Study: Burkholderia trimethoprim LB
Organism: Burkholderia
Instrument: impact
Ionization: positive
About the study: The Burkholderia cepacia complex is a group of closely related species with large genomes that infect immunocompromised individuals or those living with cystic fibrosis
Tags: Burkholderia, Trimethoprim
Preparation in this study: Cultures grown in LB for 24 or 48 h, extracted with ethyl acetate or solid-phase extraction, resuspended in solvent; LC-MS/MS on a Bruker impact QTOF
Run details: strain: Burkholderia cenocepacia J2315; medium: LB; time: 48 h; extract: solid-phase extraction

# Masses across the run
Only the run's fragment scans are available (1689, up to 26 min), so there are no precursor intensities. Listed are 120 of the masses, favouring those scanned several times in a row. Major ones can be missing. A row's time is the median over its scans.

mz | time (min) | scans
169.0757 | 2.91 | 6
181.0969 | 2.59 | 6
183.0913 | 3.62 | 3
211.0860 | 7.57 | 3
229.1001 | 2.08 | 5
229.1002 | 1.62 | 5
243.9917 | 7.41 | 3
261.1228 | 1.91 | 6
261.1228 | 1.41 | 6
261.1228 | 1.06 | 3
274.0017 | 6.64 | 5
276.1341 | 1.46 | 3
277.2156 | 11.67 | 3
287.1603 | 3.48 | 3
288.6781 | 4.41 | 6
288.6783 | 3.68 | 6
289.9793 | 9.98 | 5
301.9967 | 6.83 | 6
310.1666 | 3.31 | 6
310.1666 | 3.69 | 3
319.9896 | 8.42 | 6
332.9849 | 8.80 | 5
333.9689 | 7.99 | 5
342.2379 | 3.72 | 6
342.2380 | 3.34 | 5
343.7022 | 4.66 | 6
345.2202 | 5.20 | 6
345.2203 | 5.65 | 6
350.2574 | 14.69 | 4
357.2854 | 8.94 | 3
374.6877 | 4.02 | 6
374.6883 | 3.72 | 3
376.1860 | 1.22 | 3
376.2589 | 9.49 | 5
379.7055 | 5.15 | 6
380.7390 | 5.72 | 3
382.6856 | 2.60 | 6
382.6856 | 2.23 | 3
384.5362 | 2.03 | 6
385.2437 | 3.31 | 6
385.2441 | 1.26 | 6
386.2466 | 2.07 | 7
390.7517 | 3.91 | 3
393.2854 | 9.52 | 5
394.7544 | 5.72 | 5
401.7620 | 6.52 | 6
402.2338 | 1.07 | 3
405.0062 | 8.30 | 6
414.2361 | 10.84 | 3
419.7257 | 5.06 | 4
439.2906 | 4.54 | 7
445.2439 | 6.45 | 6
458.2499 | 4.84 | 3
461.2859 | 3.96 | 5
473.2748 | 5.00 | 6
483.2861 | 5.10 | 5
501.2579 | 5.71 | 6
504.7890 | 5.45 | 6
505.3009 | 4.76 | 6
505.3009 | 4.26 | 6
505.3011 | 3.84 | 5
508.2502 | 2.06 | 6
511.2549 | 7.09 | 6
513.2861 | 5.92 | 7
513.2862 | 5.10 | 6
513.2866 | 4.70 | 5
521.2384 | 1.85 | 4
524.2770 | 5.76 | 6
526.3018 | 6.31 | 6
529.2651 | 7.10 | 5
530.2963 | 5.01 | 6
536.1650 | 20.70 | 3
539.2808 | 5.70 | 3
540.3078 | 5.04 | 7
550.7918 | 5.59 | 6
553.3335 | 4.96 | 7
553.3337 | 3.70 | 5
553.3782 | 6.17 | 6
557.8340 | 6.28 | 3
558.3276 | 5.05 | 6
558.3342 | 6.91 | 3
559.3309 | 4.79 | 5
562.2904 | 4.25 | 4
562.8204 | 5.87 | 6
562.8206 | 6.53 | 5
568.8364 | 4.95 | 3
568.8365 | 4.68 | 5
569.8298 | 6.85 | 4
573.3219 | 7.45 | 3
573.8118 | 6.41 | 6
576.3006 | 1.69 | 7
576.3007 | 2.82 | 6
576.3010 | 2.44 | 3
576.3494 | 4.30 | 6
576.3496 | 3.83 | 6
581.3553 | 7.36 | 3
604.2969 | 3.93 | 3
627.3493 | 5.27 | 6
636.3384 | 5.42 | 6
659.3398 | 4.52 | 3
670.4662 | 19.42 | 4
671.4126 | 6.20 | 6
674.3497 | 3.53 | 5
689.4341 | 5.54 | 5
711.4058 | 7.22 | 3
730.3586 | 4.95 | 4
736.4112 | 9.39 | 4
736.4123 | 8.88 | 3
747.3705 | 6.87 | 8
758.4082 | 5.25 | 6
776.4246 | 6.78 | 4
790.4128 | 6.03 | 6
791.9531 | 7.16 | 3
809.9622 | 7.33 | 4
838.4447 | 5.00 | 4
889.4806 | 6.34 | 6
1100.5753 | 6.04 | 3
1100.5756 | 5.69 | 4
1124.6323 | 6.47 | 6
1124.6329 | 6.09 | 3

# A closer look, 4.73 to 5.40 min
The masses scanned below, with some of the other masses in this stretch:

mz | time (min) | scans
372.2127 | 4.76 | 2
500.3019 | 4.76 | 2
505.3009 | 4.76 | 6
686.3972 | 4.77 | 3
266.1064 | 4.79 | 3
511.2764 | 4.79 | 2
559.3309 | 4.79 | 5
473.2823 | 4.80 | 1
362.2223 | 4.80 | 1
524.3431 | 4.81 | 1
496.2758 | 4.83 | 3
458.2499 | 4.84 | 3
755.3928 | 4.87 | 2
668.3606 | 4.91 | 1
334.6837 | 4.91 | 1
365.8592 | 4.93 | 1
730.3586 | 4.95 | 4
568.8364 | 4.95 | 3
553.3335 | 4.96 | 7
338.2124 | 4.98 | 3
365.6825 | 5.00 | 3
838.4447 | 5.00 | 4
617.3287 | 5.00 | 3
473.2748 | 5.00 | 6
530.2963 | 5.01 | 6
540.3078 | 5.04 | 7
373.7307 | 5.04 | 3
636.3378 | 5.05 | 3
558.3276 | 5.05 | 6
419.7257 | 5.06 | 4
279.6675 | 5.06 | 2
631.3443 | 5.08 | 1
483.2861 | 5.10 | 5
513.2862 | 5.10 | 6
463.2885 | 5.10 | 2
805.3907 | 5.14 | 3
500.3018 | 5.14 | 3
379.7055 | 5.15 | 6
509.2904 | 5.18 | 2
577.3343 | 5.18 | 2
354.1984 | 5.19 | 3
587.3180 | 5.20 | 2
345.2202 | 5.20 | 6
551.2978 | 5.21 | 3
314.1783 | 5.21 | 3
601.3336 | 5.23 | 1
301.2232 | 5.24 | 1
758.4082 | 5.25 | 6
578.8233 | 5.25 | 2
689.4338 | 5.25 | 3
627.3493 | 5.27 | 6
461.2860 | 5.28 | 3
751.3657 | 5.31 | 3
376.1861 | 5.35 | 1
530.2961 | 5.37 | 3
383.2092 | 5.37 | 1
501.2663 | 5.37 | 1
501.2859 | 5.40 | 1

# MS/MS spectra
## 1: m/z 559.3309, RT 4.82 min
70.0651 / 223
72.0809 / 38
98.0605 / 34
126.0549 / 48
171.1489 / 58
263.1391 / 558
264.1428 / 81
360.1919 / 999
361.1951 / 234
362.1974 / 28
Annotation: [M+H]+ of C29H43N5O6; probably CC(C)C(N)C(=O)NC(C(=O)N1CCCC1C(=O)N1CCCC1C(=O)NC(Cc1ccccc1)C(=O)O)C(C)C or a near isomer. Likely class: Polypeptides. The selected precursor is its M+1 isotope peak.

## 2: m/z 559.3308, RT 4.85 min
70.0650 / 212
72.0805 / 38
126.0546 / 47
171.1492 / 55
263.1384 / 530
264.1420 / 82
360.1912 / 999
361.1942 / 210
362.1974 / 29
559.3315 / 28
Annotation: [M+H]+ of C29H43N5O6; probably CC(C)C(N)C(=O)NC(C(=O)N1CCCC1C(=O)N1CCCC1C(=O)NC(Cc1ccccc1)C(=O)O)C(C)C or a near isomer. The selected precursor is its M+1 isotope peak.

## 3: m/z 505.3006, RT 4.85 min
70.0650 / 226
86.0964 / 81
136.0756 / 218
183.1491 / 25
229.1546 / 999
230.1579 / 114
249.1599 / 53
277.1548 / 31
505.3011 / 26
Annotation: Tentatively CCC(C)C(NC(=O)C1CCCN1C(=O)C(NC(=O)C(N)Cc1ccc(O)cc1)C(C)CC)C(=O)O or a related isomer (C26H40N4O6, [M+H]+).
Fragment ions:
- 505.3011 C26H41N4O6+ precursor
- 249.1599 C14H21N2O2+
- 229.1546 C11H21N2O3+
- 136.0756 C8H10NO+
- 86.0964 C5H12N+
- 70.0650 C4H8N+

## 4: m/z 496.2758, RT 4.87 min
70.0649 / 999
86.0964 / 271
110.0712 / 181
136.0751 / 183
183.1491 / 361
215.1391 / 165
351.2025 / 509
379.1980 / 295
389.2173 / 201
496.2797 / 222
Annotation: Likely formula C23H37N5O7 ([M+H]+, ion C23H38N5O7+).
Fragment ions:
- 496.2797 C23H38N5O7+ precursor
- 389.2173 C20H29N4O4+ (C3H9NO3 lost)
- 379.1980 C18H27N4O5+ (C5H11NO2 lost)
- 351.2025 C17H27N4O4+ (C6H11NO3 lost)
- 215.1391 C10H19N2O3+
- 136.0751 C8H10NO+
- 110.0712 C5H8N3+
- 86.0964 C5H12N+
- 70.0649 C4H8N+

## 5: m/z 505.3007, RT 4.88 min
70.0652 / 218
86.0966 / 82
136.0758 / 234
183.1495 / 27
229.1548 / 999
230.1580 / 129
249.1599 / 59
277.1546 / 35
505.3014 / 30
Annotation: Tentatively CCC(C)C(NC(=O)C1CCCN1C(=O)C(NC(=O)C(N)Cc1ccc(O)cc1)C(C)CC)C(=O)O or a related isomer (C26H40N4O6, [M+H]+).
Fragment ions:
- 505.3014 C26H41N4O6+ precursor
- 249.1599 C14H21N2O2+
- 229.1548 C11H21N2O3+
- 136.0758 C8H10NO+
- 86.0966 C5H12N+
- 70.0652 C4H8N+

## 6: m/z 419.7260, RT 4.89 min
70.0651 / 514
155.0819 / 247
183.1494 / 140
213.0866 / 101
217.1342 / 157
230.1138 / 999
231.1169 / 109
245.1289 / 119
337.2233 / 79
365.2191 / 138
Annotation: Low-mass fragments fit 155.0819 C7H11N2O2+, 70.0651 C4H8N+.

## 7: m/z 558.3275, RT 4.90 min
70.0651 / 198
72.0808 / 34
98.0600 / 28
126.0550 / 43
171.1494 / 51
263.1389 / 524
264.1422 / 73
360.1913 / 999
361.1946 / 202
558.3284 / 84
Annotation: [M+H]+ of C29H43N5O6; probably CC(C)C(N)C(=O)NC(C(=O)N1CCCC1C(=O)N1CCCC1C(=O)NC(Cc1ccccc1)C(=O)O)C(C)C or a near isomer.
Fragment ions:
- 558.3284 C29H44N5O6+ precursor
- 360.1913 C19H26N3O4+ (C10H18N2O2 lost)
- 263.1389 C14H19N2O3+
- 171.1494 C9H19N2O+
- 126.0550 C6H8NO2+
- 70.0651 C4H8N+

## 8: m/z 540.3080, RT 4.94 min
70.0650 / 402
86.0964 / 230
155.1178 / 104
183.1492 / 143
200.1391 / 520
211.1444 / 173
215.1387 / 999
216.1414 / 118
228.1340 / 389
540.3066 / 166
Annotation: Low-mass fragments fit 155.1178 C8H15N2O+, 86.0964 C5H12N+, 70.0650 C4H8N+.

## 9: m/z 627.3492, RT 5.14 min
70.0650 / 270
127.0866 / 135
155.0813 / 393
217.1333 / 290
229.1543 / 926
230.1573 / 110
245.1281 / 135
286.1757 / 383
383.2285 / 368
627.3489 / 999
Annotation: [M+H]+ of C32H46N6O7; probably Isoleucine, L-prolyl-phenylalanyl-prolylglycyl-prolyl-, CCC(C)C(NC(=O)C1CCCN1C(=O)CNC(=O)C1CCCN1C(=O)C(Cc1ccccc1)NC(=O)C1CCCN1)C(=O)O or a near isomer.
Fragment ions:
- 627.3489 C32H47N6O7+ precursor
- 383.2285 C18H31N4O5+
- 286.1757 C13H24N3O4+
- 245.1281 C14H17N2O2+
- 229.1543 C11H21N2O3+
- 217.1333 C13H17N2O+
- 155.0813 C7H11N2O2+
- 127.0866 C6H11N2O+
- 70.0650 C4H8N+

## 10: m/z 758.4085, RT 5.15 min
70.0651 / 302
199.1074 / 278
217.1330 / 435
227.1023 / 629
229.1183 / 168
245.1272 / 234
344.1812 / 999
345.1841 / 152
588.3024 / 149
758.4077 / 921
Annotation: Likely formula C37H55N7O10 ([M+H]+, ion C37H56N7O10+).
Structure candidates for C37H55N7O10 [M+H]+, most likely first:
- CC(NC(=O)C(N)C(C)C)C(=O)N1CCCC1C(=O)NC(Cc1ccccc1)C(=O)N1CCCC1C(=O)NC(CCC(=O)O)C(=O)NC(C(=O)O)C(C)C (in silico), p=22%
- none of these, p=78%
Fragment ions:
- 758.4077 C37H56N7O10+ precursor
- 588.3024 C29H42N5O8+ (C8H14N2O2 lost)
- 344.1812 C15H26N3O6+
- 245.1272 C12H15N5O+•
- 229.1183 C10H17N2O4+
- 227.1023 C10H15N2O4+
- 217.1330 C13H17N2O+
- 199.1074 C9H15N2O3+
- 70.0651 C4H8N+

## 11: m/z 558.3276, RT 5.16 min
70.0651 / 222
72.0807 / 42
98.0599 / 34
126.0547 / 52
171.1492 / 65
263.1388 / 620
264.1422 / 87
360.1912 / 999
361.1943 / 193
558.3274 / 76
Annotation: [M+H]+ of C29H43N5O6; probably CC(C)C(N)C(=O)NC(C(=O)N1CCCC1C(=O)N1CCCC1C(=O)NC(Cc1ccccc1)C(=O)O)C(C)C or a near isomer. Likely class: Polypeptides.
Fragment ions:
- 558.3274 C29H44N5O6+ precursor
- 360.1912 C19H26N3O4+ (C10H18N2O2 lost)
- 263.1388 C14H19N2O3+
- 171.1492 C9H19N2O+
- 126.0547 C6H8NO2+
- 72.0807 C4H10N+
- 70.0651 C4H8N+

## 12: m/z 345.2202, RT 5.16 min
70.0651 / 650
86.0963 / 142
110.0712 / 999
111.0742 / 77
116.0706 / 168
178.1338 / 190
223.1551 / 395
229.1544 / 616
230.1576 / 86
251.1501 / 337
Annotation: Low-mass fragments fit 116.0706 C5H10NO2+, 110.0712 C5H8N3+, 86.0963 C5H12N+, 70.0651 C4H8N+.

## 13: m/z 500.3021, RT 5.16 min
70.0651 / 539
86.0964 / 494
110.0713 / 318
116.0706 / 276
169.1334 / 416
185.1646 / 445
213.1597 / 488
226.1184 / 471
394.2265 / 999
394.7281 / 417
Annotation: Low-mass fragments fit 169.1334 C9H17N2O+, 116.0706 C5H10NO2+, 110.0713 C5H8N3+, 86.0964 C5H12N+, 70.0651 C4H8N+.

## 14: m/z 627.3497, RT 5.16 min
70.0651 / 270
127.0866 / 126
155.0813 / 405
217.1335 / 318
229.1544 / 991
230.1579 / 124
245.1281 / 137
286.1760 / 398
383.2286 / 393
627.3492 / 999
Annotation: [M+H]+ of C32H46N6O7; probably Isoleucine, L-prolyl-phenylalanyl-prolylglycyl-prolyl-, CCC(C)C(NC(=O)C1CCCN1C(=O)CNC(=O)C1CCCN1C(=O)C(Cc1ccccc1)NC(=O)C1CCCN1)C(=O)O or a near isomer.
Fragment ions:
- 627.3492 C32H47N6O7+ precursor
- 383.2286 C18H31N4O5+
- 286.1760 C13H24N3O4+
- 245.1281 C14H17N2O2+
- 229.1544 C11H21N2O3+
- 217.1335 C13H17N2O+
- 155.0813 C7H11N2O2+
- 127.0866 C6H11N2O+
- 70.0651 C4H8N+

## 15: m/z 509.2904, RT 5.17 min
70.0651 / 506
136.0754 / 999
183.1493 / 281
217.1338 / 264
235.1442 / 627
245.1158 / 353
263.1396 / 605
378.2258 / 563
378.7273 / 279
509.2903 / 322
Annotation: Low-mass fragments fit 136.0754 C8H10NO+, 70.0651 C4H8N+.

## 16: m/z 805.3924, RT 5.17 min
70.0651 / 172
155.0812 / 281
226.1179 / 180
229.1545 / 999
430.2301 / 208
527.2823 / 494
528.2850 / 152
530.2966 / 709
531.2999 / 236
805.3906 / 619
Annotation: Tentative composition C37H57N8O10S+.
Structure candidates for C37H56N8O10S [M+H]+, most likely first:
- CSCCC(N)C(=O)NC(Cc1ccccc1)C(=O)N1CCCC1C(=O)N1CCCC1C(=O)NC(CCC(N)=O)C(=O)NC(CO)C(=O)NC(C(=O)O)C(C)C (in silico), p=15%
- none of these, p=85%
Fragment ions:
- 805.3906 C37H57N8O10S+ precursor
- 229.1545 C11H21N2O3+
- 226.1179 C10H16N3O3+
- 155.0812 C7H11N2O2+
- 70.0651 C4H8N+

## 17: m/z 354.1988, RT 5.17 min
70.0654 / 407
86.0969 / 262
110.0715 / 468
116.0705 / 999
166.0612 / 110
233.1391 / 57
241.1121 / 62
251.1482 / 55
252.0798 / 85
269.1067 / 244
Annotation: Tentative composition C15H29N3NaO5+. The call may need more than this one scan.
Fragment ions:
- 233.1391 C11H21O5+ (C4H8N3Na lost)
- 166.0612 C7H8N3O2+
- 116.0705 C5H10NO2+
- 110.0715 C5H8N3+
- 86.0969 C5H12N+
- 70.0654 C4H8N+

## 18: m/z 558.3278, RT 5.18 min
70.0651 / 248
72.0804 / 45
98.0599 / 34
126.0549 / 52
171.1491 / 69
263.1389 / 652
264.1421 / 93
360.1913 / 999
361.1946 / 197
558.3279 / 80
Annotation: [M+H]+ of C29H43N5O6; probably CC(C)C(N)C(=O)NC(C(=O)N1CCCC1C(=O)N1CCCC1C(=O)NC(Cc1ccccc1)C(=O)O)C(C)C or a near isomer.
Fragment ions:
- 558.3279 C29H44N5O6+ precursor
- 360.1913 C19H26N3O4+ (C10H18N2O2 lost)
- 263.1389 C14H19N2O3+
- 171.1491 C9H19N2O+
- 126.0549 C6H8NO2+
- 72.0804 C4H10N+
- 70.0651 C4H8N+

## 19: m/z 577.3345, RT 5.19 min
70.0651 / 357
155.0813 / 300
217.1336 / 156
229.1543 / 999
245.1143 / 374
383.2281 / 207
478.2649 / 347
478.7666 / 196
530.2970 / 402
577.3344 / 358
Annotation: Low-mass fragments fit 155.0813 C7H11N2O2+, 70.0651 C4H8N+.

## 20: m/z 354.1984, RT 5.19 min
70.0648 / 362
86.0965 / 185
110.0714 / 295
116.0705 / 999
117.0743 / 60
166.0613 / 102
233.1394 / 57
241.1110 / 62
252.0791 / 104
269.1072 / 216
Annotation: Low-mass fragments fit 116.0705 C5H10NO2+, 110.0714 C5H8N3+, 86.0965 C5H12N+, 70.0648 C4H8N+.

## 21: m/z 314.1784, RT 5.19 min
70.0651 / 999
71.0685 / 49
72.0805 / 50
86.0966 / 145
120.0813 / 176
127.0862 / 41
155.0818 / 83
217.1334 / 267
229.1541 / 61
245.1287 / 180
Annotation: Low-mass fragments fit 120.0813 C8H10N+, 86.0966 C5H12N+, 72.0805 C4H10N+, 70.0651 C4H8N+. Formula candidates: C16H28NO3S+ 0.22.

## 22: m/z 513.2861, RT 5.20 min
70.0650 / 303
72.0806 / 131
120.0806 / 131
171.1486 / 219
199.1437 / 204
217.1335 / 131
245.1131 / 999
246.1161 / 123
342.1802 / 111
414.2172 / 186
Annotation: Low-mass fragments fit 120.0806 C8H10N+, 72.0806 C4H10N+, 70.0650 C4H8N+.

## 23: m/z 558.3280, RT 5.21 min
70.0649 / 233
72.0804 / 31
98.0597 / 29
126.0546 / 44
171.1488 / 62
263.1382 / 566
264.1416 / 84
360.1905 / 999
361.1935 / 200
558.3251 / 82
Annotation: [M+H]+ of C29H43N5O6; probably CC(C)C(N)C(=O)NC(C(=O)N1CCCC1C(=O)N1CCCC1C(=O)NC(Cc1ccccc1)C(=O)O)C(C)C or a near isomer.
Fragment ions:
- 558.3251 C29H44N5O6+ precursor
- 360.1905 C19H26N3O4+ (C10H18N2O2 lost)
- 263.1382 C14H19N2O3+
- 171.1488 C9H19N2O+
- 126.0546 C6H8NO2+
- 70.0649 C4H8N+

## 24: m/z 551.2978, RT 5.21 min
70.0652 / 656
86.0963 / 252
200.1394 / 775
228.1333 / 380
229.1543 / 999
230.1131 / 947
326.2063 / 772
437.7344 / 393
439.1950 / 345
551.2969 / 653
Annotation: Low-mass fragments fit 86.0963 C5H12N+, 70.0652 C4H8N+.

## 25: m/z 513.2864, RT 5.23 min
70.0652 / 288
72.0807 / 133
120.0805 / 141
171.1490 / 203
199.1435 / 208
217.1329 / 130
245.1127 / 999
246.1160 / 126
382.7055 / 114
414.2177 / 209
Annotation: Low-mass fragments fit 171.1490 C9H19N2O+, 120.0805 C8H10N+, 72.0807 C4H10N+, 70.0652 C4H8N+. Formula candidates: C19H41N6O10+ 0.12.

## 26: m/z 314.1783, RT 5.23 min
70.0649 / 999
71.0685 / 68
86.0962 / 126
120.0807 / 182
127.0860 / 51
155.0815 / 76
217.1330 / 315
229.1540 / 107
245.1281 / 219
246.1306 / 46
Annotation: Low-mass fragments fit 120.0807 C8H10N+, 86.0962 C5H12N+, 70.0649 C4H8N+.

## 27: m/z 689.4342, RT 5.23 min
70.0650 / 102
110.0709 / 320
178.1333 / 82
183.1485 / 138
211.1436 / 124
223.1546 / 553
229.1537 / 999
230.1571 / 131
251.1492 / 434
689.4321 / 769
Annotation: Tentatively CC(C)CC(NC(=O)C1CCCN1C(=O)C(CC(C)C)NC(=O)C1CCCN1C(=O)C(CC(C)C)NC(=O)C(N)Cc1cnc[nH]1)C(=O)O or a related isomer (C34H56N8O7, [M+H]+).
Structure candidates for C34H56N8O7 [M+H]+, most likely first:
- CC(C)CC(NC(=O)C1CCCN1C(=O)C(CC(C)C)NC(=O)C1CCCN1C(=O)C(CC(C)C)NC(=O)C(N)Cc1cnc[nH]1)C(=O)O, p=31%
- CC(C)CC(N)C(=O)NC(Cc1cnc[nH]1)C(=O)NC(CC(C)C)C(=O)N1CCCC1C(=O)NC(CC(C)C)C(=O)N1CCCC1C(=O)O, p=4%
- none of these, p=65%
Fragment ions:
- 689.4321 C34H57N8O7+ precursor
- 229.1537 C11H21N2O3+
- 211.1436 C11H19N2O2+
- 178.1333 C10H16N3+
- 110.0709 C5H8N3+
- 70.0650 C4H8N+

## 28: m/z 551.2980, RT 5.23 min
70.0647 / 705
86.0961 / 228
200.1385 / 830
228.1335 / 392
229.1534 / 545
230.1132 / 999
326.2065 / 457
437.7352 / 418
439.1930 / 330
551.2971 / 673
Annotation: Low-mass fragments fit 86.0961 C5H12N+, 70.0647 C4H8N+.

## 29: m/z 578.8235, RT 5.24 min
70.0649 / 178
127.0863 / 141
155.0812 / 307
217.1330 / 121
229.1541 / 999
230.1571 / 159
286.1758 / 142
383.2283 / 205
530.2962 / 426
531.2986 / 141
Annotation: Low-mass fragments fit 155.0812 C7H11N2O2+, 127.0863 C6H11N2O+, 70.0649 C4H8N+.

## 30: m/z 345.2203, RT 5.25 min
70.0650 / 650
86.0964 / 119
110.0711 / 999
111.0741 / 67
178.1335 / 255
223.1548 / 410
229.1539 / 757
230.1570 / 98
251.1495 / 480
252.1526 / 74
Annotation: Low-mass fragments fit 110.0711 C5H8N3+, 86.0964 C5H12N+, 70.0650 C4H8N+.

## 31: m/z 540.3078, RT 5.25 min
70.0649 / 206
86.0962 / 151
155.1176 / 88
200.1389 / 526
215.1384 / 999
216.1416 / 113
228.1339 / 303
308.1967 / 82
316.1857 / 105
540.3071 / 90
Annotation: Low-mass fragments fit 155.1176 C8H15N2O+, 86.0962 C5H12N+, 70.0649 C4H8N+.

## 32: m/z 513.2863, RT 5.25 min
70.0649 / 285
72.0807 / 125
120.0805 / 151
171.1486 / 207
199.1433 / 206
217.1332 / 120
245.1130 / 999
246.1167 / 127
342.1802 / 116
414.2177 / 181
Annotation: Low-mass fragments fit 120.0805 C8H10N+, 72.0807 C4H10N+, 70.0649 C4H8N+.

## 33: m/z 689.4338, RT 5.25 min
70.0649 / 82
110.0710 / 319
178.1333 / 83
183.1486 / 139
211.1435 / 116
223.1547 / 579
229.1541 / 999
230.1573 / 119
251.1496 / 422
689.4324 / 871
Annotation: Tentatively CC(C)CC(NC(=O)C1CCCN1C(=O)C(CC(C)C)NC(=O)C1CCCN1C(=O)C(CC(C)C)NC(=O)C(N)Cc1cnc[nH]1)C(=O)O or a related isomer (C34H56N8O7, [M+H]+).
Structure candidates for C34H56N8O7 [M+H]+, most likely first:
- CC(C)CC(NC(=O)C1CCCN1C(=O)C(CC(C)C)NC(=O)C1CCCN1C(=O)C(CC(C)C)NC(=O)C(N)Cc1cnc[nH]1)C(=O)O, p=31%
- CC(C)CC(N)C(=O)NC(Cc1cnc[nH]1)C(=O)NC(CC(C)C)C(=O)N1CCCC1C(=O)NC(CC(C)C)C(=O)N1CCCC1C(=O)O, p=4%
- none of these, p=65%
Fragment ions:
- 689.4324 C34H57N8O7+ precursor
- 229.1541 C11H21N2O3+
- 211.1435 C11H19N2O2+
- 178.1333 C10H16N3+
- 110.0710 C5H8N3+
- 70.0649 C4H8N+

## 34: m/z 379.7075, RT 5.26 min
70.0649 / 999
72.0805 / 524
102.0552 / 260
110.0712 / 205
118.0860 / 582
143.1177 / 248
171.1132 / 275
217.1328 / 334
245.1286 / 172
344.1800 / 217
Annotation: Low-mass fragments fit 171.1132 C8H15N2O2+, 143.1177 C7H15N2O+, 118.0860 C5H12NO2+, 110.0712 C5H8N3+, 102.0552 C4H8NO2+, 72.0805 C4H10N+, 70.0649 C4H8N+.

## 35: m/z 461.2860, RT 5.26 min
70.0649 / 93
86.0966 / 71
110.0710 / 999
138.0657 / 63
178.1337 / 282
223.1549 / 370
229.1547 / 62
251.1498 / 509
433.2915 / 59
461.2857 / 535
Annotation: Low-mass fragments fit 138.0657 C6H8N3O+, 110.0710 C5H8N3+, 86.0966 C5H12N+, 70.0649 C4H8N+. Formula candidates: C23H37N6O4+ 0.16.

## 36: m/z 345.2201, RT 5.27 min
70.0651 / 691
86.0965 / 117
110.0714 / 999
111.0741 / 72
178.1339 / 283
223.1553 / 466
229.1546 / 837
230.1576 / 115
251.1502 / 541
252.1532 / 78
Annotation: Low-mass fragments fit 110.0714 C5H8N3+, 86.0965 C5H12N+, 70.0651 C4H8N+.

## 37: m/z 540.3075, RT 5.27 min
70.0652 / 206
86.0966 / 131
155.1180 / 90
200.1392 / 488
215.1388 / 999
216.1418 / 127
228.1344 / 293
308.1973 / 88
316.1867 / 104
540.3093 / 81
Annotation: Low-mass fragments fit 155.1180 C8H15N2O+, 86.0966 C5H12N+, 70.0652 C4H8N+.

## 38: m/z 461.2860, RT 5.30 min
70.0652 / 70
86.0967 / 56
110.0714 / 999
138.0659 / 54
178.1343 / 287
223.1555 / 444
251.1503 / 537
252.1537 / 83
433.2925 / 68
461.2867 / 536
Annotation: Low-mass fragments fit 138.0659 C6H8N3O+, 110.0714 C5H8N3+, 86.0967 C5H12N+, 70.0652 C4H8N+. Formula candidates: C23H37N6O4+ 0.13.

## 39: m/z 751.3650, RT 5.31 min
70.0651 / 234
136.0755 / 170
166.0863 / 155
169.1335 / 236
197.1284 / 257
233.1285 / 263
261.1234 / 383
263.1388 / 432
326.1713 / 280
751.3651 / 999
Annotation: [M+H]+ of C38H50N6O10; probably CC(C)C(NC(=O)C1CCCN1C(=O)C(N)Cc1ccc(O)cc1)C(=O)NC(CCC(=O)O)C(=O)N1CCCC1C(=O)NC(Cc1ccccc1)C(=O)O or a near isomer.
Fragment ions:
- 751.3651 C38H51N6O10+ precursor
- 326.1713 C15H24N3O5+
- 263.1388 C14H19N2O3+
- 261.1234 C14H17N2O3+
- 233.1285 C13H17N2O2+
- 197.1284 C10H17N2O2+
- 169.1335 C9H17N2O+
- 166.0863 C9H12NO2+
- 136.0755 C8H10NO+
- 70.0651 C4H8N+

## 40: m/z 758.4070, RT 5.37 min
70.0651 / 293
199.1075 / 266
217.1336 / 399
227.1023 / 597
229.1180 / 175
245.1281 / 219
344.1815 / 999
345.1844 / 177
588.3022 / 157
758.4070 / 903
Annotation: Likely formula C37H55N7O10 ([M+H]+, ion C37H56N7O10+).
Structure candidates for C37H55N7O10 [M+H]+, most likely first:
- CC(NC(=O)C(N)C(C)C)C(=O)N1CCCC1C(=O)NC(Cc1ccccc1)C(=O)N1CCCC1C(=O)NC(CCC(=O)O)C(=O)NC(C(=O)O)C(C)C (in silico), p=22%
- none of these, p=78%
Fragment ions:
- 758.4070 C37H56N7O10+ precursor
- 588.3022 C29H42N5O8+ (C8H14N2O2 lost)
- 245.1281 C14H17N2O2+
- 229.1180 C10H17N2O4+
- 227.1023 C10H15N2O4+
- 217.1336 C13H17N2O+
- 199.1075 C9H15N2O3+
- 70.0651 C4H8N+

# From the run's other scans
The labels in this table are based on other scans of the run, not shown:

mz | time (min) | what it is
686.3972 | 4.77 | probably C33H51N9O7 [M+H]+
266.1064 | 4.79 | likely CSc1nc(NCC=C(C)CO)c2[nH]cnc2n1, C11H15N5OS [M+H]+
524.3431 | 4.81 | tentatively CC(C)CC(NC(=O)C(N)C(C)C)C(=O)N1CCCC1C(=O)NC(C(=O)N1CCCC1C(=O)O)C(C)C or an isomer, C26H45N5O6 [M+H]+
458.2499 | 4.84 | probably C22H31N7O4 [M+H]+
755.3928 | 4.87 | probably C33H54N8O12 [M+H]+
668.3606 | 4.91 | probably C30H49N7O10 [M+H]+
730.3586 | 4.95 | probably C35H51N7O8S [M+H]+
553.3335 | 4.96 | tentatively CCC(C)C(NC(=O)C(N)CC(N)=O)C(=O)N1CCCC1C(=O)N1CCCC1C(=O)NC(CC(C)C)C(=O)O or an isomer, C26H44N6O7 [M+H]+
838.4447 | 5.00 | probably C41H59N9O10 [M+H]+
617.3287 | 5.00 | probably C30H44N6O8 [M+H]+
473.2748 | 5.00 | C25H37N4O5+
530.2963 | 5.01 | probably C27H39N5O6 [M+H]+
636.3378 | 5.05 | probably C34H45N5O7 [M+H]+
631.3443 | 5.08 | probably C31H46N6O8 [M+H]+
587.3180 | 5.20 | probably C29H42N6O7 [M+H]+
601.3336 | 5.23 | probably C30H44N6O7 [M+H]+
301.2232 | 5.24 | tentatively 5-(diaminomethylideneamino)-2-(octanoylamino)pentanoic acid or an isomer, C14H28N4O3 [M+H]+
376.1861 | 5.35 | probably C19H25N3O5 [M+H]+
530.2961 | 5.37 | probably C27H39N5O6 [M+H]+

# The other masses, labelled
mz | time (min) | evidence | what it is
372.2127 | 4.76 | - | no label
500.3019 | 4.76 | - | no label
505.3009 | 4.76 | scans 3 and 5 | tentatively CCC(C)C(NC(=O)C1CCCN1C(=O)C(NC(=O)C(N)Cc1ccc(O)cc1)C(C)CC)C(=O)O or an isomer, C26H40N4O6 [M+H]+
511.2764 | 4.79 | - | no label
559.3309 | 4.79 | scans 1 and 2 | perhaps an isotope peak of C29H44N5O6+
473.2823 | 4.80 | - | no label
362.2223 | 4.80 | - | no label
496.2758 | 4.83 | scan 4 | probably C23H37N5O7 [M+H]+
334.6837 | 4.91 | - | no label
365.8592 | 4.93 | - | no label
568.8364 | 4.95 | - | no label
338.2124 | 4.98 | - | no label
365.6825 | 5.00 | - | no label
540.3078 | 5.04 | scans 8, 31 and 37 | no label
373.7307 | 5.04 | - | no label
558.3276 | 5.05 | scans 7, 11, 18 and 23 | likely CC(C)C(N)C(=O)NC(C(=O)N1CCCC1C(=O)N1CCCC1C(=O)NC(Cc1ccccc1)C(=O)O)C(C)C or an isomer, C29H43N5O6 [M+H]+
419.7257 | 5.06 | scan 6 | no label
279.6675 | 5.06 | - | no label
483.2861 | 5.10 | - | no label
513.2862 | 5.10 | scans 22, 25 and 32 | no label
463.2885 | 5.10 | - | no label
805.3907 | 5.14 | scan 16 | tentatively C37H57N8O10S+
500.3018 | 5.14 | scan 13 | no label
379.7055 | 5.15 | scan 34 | no label
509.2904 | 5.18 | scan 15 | no label
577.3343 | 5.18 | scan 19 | no label
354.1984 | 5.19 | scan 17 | tentatively C15H29N3NaO5+
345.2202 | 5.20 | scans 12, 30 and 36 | no label
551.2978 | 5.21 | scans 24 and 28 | no label
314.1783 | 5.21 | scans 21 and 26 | no label
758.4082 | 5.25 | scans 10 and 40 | probably C37H55N7O10 [M+H]+
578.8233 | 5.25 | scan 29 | no label
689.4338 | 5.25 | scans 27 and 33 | tentatively CC(C)CC(NC(=O)C1CCCN1C(=O)C(CC(C)C)NC(=O)C1CCCN1C(=O)C(CC(C)C)NC(=O)C(N)Cc1cnc[nH]1)C(=O)O or an isomer, C34H56N8O7 [M+H]+
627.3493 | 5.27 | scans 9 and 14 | likely Isoleucine, L-prolyl-phenylalanyl-prolylglycyl-prolyl- or an isomer, C32H46N6O7 [M+H]+
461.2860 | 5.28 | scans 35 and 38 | no label
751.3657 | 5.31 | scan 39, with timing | likely CC(C)C(NC(=O)C1CCCN1C(=O)C(N)Cc1ccc(O)cc1)C(=O)NC(CCC(=O)O)C(=O)N1CCCC1C(=O)NC(Cc1ccccc1)C(=O)O or an isomer, C38H50N6O10 [M+H]+, though it may just be [2M+H]+ of the molecule that gives 376.1861 (C19H25N3O5)
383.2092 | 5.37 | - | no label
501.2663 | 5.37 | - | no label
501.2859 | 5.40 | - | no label